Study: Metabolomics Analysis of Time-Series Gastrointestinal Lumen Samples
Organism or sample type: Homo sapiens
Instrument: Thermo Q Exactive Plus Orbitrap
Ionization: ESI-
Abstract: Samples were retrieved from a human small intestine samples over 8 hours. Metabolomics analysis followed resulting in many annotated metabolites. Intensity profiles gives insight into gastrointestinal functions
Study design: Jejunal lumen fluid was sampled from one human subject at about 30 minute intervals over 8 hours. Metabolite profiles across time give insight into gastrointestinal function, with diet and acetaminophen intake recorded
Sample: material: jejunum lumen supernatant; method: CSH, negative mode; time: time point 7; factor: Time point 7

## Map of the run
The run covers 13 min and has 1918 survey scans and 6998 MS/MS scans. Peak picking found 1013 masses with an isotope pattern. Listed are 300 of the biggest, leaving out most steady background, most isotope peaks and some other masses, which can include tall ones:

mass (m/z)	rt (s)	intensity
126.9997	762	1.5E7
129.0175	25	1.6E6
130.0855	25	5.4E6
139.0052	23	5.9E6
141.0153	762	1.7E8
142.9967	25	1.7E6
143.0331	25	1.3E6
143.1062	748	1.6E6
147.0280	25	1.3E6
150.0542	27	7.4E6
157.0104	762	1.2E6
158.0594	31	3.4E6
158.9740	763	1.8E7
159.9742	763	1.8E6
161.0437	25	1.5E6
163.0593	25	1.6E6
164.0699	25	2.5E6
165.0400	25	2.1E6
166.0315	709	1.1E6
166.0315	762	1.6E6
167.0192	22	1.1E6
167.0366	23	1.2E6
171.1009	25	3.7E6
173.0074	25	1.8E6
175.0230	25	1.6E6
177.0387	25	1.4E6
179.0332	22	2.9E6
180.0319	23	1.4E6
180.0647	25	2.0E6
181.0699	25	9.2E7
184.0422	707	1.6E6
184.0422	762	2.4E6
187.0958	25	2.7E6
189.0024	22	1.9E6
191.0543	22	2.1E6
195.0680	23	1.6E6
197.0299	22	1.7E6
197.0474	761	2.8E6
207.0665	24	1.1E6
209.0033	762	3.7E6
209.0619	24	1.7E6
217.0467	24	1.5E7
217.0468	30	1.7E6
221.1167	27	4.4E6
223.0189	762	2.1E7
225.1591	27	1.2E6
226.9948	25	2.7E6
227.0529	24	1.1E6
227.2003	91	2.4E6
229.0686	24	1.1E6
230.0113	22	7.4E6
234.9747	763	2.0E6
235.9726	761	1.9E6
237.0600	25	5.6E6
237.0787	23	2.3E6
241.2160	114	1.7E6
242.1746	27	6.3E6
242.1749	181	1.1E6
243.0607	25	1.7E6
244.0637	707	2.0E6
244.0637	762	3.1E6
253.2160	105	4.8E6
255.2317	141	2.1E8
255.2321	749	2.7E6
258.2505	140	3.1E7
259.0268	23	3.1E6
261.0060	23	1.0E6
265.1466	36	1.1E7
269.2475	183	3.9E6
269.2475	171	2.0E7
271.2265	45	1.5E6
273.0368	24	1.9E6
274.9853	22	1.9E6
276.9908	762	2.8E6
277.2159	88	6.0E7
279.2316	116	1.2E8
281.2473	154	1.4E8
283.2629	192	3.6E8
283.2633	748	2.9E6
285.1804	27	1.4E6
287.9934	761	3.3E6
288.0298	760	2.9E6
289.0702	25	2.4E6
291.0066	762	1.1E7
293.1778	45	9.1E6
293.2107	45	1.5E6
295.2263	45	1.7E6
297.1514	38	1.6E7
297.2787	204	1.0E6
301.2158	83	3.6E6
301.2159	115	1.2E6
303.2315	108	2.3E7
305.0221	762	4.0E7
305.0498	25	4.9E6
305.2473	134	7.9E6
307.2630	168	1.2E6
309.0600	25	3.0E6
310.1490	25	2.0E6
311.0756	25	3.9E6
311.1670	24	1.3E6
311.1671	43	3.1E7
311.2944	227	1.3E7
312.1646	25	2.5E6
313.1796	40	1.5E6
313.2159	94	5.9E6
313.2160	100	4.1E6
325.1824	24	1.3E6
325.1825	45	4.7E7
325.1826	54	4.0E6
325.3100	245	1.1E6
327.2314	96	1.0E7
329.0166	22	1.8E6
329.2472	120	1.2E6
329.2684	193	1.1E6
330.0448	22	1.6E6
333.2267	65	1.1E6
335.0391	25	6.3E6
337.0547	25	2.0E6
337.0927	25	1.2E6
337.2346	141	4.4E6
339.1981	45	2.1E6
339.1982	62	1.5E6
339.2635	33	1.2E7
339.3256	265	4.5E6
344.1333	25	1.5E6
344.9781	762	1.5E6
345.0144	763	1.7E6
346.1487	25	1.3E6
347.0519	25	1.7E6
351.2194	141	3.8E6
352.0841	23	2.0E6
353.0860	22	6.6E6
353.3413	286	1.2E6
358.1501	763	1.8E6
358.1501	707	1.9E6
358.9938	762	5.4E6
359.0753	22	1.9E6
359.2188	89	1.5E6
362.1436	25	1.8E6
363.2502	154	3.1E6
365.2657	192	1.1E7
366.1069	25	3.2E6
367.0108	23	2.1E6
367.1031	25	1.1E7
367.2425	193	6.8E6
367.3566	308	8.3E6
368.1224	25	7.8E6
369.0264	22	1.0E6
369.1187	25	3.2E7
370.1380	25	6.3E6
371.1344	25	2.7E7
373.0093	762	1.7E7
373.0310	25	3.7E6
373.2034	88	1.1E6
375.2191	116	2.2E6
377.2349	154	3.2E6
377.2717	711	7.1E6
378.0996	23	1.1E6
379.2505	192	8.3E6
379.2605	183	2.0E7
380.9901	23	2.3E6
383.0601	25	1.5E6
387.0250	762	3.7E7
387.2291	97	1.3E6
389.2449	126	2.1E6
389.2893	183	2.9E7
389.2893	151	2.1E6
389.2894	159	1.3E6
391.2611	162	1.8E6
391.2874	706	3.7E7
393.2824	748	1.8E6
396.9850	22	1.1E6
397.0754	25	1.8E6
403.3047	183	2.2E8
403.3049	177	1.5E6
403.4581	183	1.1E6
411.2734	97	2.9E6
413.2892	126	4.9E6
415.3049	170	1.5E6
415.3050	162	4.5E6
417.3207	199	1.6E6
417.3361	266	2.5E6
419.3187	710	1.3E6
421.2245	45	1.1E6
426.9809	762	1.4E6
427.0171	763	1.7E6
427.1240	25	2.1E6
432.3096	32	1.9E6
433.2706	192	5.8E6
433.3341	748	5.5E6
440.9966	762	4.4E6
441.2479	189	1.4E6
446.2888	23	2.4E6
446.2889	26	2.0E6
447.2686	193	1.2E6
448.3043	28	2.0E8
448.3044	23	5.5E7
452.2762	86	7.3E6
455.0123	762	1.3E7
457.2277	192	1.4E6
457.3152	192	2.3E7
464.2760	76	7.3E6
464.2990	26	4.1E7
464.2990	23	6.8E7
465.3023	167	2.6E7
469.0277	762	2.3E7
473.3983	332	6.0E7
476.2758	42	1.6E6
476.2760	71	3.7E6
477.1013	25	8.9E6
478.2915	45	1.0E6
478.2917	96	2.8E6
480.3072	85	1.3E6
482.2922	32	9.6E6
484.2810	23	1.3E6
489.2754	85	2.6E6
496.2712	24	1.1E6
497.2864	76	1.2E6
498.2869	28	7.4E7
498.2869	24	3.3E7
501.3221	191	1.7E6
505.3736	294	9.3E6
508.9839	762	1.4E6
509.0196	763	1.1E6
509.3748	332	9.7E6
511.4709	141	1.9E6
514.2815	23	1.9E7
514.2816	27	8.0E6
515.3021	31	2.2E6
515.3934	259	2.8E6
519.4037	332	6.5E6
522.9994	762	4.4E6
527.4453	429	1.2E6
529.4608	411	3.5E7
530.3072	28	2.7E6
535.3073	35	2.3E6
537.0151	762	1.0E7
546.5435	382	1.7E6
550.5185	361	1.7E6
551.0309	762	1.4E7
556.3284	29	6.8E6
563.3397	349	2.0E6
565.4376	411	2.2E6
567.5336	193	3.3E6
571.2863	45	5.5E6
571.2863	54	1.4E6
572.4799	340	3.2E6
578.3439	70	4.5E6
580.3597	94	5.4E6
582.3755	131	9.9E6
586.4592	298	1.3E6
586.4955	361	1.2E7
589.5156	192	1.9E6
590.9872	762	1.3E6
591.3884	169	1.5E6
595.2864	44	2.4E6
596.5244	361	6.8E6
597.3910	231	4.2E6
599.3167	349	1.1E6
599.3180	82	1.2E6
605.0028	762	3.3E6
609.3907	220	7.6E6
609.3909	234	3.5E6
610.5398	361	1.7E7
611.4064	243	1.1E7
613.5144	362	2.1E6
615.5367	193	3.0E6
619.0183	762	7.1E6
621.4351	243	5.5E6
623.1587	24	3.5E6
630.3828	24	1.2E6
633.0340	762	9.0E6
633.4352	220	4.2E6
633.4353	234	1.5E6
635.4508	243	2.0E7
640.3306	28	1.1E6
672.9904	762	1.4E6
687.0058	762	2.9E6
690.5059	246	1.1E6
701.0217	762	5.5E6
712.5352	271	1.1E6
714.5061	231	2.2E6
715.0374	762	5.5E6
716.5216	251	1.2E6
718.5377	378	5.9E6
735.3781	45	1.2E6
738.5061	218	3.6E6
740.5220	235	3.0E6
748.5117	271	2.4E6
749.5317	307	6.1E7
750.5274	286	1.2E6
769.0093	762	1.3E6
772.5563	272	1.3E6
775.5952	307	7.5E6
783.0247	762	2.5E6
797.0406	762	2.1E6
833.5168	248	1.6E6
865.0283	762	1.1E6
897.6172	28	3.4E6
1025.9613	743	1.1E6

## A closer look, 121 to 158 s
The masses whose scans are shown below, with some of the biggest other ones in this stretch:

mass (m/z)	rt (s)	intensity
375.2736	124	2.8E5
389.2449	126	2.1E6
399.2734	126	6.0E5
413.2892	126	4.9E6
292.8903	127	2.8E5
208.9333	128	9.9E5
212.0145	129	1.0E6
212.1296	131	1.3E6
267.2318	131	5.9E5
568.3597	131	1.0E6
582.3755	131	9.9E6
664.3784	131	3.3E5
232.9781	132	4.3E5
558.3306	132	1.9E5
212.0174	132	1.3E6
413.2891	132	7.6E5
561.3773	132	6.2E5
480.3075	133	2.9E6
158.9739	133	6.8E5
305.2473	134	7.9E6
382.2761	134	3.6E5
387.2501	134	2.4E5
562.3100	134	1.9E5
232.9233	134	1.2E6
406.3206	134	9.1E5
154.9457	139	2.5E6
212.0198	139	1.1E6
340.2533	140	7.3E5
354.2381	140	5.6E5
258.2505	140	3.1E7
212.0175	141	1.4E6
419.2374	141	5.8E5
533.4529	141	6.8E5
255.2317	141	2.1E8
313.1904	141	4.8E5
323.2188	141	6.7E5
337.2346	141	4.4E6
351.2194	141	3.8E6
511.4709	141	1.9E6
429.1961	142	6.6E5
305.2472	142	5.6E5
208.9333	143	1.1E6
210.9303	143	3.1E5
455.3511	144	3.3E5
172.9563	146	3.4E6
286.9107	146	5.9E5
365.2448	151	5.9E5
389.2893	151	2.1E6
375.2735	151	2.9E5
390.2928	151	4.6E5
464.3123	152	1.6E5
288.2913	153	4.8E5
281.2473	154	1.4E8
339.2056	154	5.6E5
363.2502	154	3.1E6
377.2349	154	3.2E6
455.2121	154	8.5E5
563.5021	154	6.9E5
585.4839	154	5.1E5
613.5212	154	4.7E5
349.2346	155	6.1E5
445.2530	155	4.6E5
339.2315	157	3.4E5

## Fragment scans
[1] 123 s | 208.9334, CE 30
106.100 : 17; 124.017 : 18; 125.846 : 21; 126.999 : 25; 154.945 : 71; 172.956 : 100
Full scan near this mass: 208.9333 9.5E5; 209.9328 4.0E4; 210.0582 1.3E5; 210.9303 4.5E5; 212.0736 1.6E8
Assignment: Ion C7H4Cl3O-, likely [M-H]- of C7H5Cl3O; structure open. A better scan would help confirm this.
Fragment ions: 172.956: C7H3Cl2O-

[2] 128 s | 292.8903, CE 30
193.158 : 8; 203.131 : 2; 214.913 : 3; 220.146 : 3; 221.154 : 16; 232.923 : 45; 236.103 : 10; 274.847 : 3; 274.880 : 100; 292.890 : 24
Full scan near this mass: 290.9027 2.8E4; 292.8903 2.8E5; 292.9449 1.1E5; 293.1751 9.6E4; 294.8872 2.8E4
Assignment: Reads as inorganic or metal-containing ion.

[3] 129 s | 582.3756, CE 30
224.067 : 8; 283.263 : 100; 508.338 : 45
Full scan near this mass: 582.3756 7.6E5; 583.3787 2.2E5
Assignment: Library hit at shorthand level: LPC 18:0 | C26H54NO7P | [M+CH3COO]-. The spectrum gives chain length, not branching or attachment site.
Fragment ions: 224.067: C7H15NO5P- | 283.263: C18H35O2- | 508.338: C25H51NO7P-

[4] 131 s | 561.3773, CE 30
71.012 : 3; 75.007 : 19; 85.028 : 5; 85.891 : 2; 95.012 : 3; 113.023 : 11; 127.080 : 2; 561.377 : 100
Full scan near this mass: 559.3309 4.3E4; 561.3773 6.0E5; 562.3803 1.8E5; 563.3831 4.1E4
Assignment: Ion C33H53O7-, likely [M-H]- of C33H54O7; structure open.

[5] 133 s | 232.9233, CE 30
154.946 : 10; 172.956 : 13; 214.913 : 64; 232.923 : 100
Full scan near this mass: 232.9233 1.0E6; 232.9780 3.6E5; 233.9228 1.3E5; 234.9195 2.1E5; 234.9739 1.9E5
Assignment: Reads as inorganic or metal-containing ion.

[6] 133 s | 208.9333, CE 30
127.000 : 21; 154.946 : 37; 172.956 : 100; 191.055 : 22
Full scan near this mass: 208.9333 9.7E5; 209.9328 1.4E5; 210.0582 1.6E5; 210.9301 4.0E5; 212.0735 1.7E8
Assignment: The ion is C7H4Cl3O-. A better scan would help confirm this.
Fragment ions: 172.956: C7H3Cl2O-

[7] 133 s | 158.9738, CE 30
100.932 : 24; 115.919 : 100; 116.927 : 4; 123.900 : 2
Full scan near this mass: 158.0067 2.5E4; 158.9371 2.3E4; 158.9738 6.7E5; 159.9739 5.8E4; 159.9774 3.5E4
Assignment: Reads as inorganic or metal-containing ion.

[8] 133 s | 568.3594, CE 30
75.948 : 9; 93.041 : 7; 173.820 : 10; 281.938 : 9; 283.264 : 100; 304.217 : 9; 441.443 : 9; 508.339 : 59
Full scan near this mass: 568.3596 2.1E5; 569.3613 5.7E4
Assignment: Comes out with scan 3, and the two masses fit one molecule, C26H54NO7P, as [M+CH3COO]- there and [M+HCOO]- here. [M+HCOO]- of LPC 18:0, C26H54NO7P (rule-based lipid annotation).
Fragment ions: 283.264: C18H35O2- | 508.339: C25H51NO7P-

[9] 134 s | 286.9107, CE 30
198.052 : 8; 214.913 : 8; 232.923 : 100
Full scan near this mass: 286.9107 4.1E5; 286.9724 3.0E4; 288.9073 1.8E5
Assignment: Reads as metal adduct ion.

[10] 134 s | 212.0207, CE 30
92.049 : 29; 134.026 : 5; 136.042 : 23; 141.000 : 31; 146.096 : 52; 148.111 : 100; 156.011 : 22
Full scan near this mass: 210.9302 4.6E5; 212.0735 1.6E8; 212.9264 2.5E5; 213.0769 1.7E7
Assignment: Unassigned. The spectrum may be mixed.

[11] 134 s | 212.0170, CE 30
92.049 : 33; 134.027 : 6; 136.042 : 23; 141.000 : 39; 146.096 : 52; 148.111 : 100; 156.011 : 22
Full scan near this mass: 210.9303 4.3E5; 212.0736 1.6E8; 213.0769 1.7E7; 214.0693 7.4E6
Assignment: No annotation. The spectrum may be mixed.

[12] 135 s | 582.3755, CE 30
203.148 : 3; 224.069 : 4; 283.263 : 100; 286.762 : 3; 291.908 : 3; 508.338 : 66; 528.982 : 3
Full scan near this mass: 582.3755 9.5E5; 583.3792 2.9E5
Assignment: Tentatively the lipid LPC 18:0 (C26H54NO7P, [M+CH3COO]-).
Fragment ions: 224.069: C7H15NO5P- | 283.263: C18H35O2- | 508.338: C25H51NO7P-

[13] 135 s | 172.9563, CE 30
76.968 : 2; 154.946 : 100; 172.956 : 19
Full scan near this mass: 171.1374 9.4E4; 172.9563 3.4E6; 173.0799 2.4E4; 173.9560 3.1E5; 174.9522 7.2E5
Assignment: The ion is C7H3Cl2O-. May be an in-source fragment.

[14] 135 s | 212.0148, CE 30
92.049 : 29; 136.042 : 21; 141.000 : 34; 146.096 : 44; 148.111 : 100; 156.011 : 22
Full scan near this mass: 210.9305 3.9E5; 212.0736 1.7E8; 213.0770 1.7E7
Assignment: No confident match or formula. The spectrum may be mixed.

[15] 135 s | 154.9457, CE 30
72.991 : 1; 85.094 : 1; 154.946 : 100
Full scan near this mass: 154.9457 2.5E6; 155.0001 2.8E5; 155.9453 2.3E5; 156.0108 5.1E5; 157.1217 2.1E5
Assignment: Tentative composition C7HCl2-. May be an in-source fragment.

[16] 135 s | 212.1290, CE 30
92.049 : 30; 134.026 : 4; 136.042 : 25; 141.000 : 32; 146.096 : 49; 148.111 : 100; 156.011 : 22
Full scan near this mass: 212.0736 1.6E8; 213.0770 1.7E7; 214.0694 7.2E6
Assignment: No annotation. The spectrum may be mixed.

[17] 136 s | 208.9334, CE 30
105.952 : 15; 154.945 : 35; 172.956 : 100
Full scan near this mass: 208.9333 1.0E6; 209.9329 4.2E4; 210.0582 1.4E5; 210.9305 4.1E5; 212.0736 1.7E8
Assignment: The ion is C7H4Cl3O-. A better scan would help confirm this.
Fragment ions: 172.956: C7H3Cl2O-

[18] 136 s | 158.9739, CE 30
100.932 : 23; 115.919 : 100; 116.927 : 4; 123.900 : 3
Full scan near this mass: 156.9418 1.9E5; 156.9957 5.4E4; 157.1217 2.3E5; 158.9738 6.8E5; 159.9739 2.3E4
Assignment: Reads as inorganic or metal-containing ion.

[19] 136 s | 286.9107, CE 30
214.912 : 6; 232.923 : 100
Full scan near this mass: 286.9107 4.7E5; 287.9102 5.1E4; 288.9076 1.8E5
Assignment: Reads as metal adduct ion.

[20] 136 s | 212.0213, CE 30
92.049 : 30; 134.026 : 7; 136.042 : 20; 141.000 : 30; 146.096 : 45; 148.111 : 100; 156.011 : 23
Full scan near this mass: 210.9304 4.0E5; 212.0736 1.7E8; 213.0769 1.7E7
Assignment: Not annotated. The spectrum may be mixed.

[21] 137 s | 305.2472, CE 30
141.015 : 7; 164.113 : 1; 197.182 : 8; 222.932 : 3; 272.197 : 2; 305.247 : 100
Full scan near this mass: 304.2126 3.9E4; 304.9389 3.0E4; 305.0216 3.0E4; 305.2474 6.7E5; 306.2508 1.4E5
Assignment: Tentative composition C20H33O2-.

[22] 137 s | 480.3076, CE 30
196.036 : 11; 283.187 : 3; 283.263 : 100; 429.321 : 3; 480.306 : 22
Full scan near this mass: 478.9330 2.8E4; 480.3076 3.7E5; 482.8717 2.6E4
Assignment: Probably LPE 18:0, C23H48NO7P, as [M-H]-.
Fragment ions: 196.036: C5H11NO5P- | 283.263: C18H35O2- | 480.306: precursor

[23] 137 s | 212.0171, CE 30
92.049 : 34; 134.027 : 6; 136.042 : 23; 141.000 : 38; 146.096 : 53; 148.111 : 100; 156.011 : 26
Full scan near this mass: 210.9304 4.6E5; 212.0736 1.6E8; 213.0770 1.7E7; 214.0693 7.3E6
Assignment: Not annotated. The spectrum may be mixed.

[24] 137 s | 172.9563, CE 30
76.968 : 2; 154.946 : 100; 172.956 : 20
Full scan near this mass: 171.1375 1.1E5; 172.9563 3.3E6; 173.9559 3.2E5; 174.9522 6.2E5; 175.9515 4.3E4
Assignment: The ion is C7H3Cl2O-. May be an in-source fragment.

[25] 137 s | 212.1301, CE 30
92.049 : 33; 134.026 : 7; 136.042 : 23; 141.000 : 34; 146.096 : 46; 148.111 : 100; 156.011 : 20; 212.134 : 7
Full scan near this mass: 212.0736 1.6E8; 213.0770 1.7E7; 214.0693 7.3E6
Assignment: No confident match or formula. The spectrum may be mixed.

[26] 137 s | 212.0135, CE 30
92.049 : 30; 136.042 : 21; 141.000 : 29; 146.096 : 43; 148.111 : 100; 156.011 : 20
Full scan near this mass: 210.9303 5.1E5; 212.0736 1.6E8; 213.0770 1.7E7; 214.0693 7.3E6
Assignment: Unassigned. The spectrum may be mixed.

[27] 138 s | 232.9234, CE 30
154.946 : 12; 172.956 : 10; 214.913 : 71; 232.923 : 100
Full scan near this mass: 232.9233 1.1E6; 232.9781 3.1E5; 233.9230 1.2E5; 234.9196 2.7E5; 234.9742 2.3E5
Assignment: Reads as inorganic or metal-containing ion.

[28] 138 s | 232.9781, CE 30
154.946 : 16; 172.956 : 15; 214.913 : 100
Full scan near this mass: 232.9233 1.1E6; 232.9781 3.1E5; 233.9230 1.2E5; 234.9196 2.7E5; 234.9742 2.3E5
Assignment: Reads as inorganic or metal-containing ion. The spectrum may be mixed.

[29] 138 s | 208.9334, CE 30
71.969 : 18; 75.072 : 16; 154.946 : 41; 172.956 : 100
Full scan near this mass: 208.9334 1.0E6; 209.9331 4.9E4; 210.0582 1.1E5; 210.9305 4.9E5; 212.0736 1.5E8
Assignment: The ion is C7H4Cl3O-. A better scan would help confirm this.
Fragment ions: 172.956: C7H3Cl2O-

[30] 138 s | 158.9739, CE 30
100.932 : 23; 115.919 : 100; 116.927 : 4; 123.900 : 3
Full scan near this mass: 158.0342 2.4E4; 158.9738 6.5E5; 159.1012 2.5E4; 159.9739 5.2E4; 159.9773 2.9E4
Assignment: Reads as inorganic or metal-containing ion.

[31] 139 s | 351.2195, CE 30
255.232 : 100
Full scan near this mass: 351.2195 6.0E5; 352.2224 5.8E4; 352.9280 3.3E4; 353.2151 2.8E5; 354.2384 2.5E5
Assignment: Tentative composition C17H35O5S-.
Fragment ions: 255.232: C16H31O2-

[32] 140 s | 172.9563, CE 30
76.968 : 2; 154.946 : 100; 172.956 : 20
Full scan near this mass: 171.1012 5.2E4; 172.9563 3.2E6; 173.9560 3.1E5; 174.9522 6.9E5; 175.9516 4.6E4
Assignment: The ion is C7H3Cl2O-. May be an in-source fragment.

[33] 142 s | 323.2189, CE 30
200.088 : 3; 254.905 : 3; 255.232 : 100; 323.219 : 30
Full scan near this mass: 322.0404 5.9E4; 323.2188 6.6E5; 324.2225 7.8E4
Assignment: Ion C17H32NaO4-, likely [M+Na-2H]- of C17H34O4; structure open. Another ion of the same compound would help confirm this.
Fragment ions: 255.232: C16H31O2- | 323.219: precursor

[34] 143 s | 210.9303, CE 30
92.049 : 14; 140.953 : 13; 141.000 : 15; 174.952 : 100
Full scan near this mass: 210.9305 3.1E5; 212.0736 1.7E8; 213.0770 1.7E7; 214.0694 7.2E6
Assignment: Reads as inorganic or metal-containing ion.

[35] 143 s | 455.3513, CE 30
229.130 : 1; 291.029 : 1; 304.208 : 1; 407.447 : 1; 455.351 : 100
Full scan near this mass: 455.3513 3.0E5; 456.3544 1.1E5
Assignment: The ion is C30H47O3-.

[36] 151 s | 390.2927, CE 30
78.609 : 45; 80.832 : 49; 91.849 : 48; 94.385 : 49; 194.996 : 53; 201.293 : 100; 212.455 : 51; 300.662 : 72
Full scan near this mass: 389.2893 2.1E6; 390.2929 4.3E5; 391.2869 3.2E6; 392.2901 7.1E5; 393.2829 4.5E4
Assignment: Tentative composition C21H41O6-. What was isolated is the M+1 isotope of that ion.

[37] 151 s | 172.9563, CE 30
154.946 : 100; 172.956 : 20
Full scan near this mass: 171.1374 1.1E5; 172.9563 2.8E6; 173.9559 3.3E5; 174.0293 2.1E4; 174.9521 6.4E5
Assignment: The ion is C7H3Cl2O-. May be an in-source fragment.

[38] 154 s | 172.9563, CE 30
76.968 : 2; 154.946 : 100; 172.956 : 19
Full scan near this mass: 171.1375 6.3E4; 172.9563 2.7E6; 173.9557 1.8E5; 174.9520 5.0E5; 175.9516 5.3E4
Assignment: The ion is C7H3Cl2O-. May be an in-source fragment.

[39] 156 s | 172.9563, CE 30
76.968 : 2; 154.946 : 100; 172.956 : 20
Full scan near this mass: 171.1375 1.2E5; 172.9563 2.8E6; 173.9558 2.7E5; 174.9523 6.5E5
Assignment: The ion is C7H3Cl2O-. May be an in-source fragment.

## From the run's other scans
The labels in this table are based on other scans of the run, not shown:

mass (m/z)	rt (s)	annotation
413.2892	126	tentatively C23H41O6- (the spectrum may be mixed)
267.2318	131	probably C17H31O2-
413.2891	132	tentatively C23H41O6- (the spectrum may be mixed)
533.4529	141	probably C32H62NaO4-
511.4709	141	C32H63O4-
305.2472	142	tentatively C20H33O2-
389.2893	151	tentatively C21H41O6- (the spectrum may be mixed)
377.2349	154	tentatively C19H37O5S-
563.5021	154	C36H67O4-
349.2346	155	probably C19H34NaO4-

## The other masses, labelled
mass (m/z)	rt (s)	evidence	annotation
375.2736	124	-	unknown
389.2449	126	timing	probably [M+Cl]- of the molecule that gives 413.2892 (tentatively C21H38O4)
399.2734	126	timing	probably [M+HCOO]- of the molecule that gives 413.2892 (tentatively C21H38O4)
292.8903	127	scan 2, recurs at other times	probably an inorganic or metal-containing ion (perhaps background, or a peak's tail)
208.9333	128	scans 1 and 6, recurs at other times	probably C7H5Cl3O [M-H]- (perhaps background, or a peak's tail)
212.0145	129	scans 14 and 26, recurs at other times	unknown (perhaps background, or a peak's tail)
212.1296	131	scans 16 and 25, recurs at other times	unknown (perhaps background, or a peak's tail)
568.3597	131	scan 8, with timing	probably [M+HCOO]- of the molecule that gives 582.3755 (putatively LPC 18:0)
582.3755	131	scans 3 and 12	putatively LPC 18:0, C26H54NO7P [M+CH3COO]-
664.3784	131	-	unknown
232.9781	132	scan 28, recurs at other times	probably an inorganic or metal-containing ion (perhaps background, or a peak's tail)
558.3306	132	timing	probably [M+Cl]- of the molecule that gives 582.3755 (putatively LPC 18:0)
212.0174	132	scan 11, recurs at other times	unknown (perhaps background, or a peak's tail)
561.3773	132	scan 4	probably C33H54O7 [M-H]-
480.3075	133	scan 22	likely LPE 18:0, C23H48NO7P [M-H]-
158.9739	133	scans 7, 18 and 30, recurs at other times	probably an inorganic or metal-containing ion (perhaps background, or a peak's tail)
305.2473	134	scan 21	tentatively C20H33O2-
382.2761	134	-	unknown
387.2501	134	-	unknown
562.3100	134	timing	probably [M-H+CH3COONa]- of the molecule that gives 480.3075 (likely LPE 18:0)
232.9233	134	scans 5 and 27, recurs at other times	probably an inorganic or metal-containing ion (perhaps background, or a peak's tail)
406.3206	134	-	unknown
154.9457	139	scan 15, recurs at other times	tentatively C7HCl2- (perhaps background, or a peak's tail)
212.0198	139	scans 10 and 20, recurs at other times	unknown (perhaps background, or a peak's tail)
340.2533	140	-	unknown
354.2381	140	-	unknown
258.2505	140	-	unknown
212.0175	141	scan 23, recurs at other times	unknown (perhaps background, or a peak's tail)
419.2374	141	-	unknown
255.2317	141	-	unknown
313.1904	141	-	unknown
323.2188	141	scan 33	probably C17H34O4 [M+Na-2H]-
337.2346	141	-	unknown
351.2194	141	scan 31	tentatively C17H35O5S-
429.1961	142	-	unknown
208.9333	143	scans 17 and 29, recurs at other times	probably C7H4Cl3O- (perhaps background, or a peak's tail)
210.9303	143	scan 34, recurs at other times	probably an inorganic or metal-containing ion (perhaps background, or a peak's tail)
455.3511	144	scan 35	probably C30H47O3-
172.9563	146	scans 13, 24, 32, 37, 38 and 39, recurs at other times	probably C7H3Cl2O- (perhaps background, or a peak's tail)
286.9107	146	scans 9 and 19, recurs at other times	probably a metal adduct ion (perhaps background, or a peak's tail)
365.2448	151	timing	probably [M+Cl]- of the molecule that gives 389.2893 (tentatively C19H38O4)
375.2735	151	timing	probably [M+HCOO]- of the molecule that gives 389.2893 (tentatively C19H38O4)
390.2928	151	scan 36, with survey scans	probably an isotope peak of 389.2893
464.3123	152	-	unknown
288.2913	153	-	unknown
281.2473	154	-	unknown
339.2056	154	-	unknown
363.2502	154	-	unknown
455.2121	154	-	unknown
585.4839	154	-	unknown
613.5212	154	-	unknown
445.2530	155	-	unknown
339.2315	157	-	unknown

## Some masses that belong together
- At 126 s, 3 masses probably come from one molecule, C21H38O4: 413.2892 [M+CH3COO]-, 399.2734 [M+HCOO]- and 389.2449 [M+Cl]-.
- At 131 s, 3 masses probably come from one molecule, putatively LPC 18:0 (C26H54NO7P): 582.3755 [M+CH3COO]-, 568.3597 [M+HCOO]- and 558.3306 [M+Cl]-.
- At 133 s, 2 masses probably come from one molecule, likely LPE 18:0 (C23H48NO7P): 480.3075 [M-H]- and 562.3100 [M-H+CH3COONa]-.
- At 151 s, 3 masses probably come from one molecule, C19H38O4: 389.2893 [M+CH3COO]-, 375.2735 [M+HCOO]- and 365.2448 [M+Cl]-.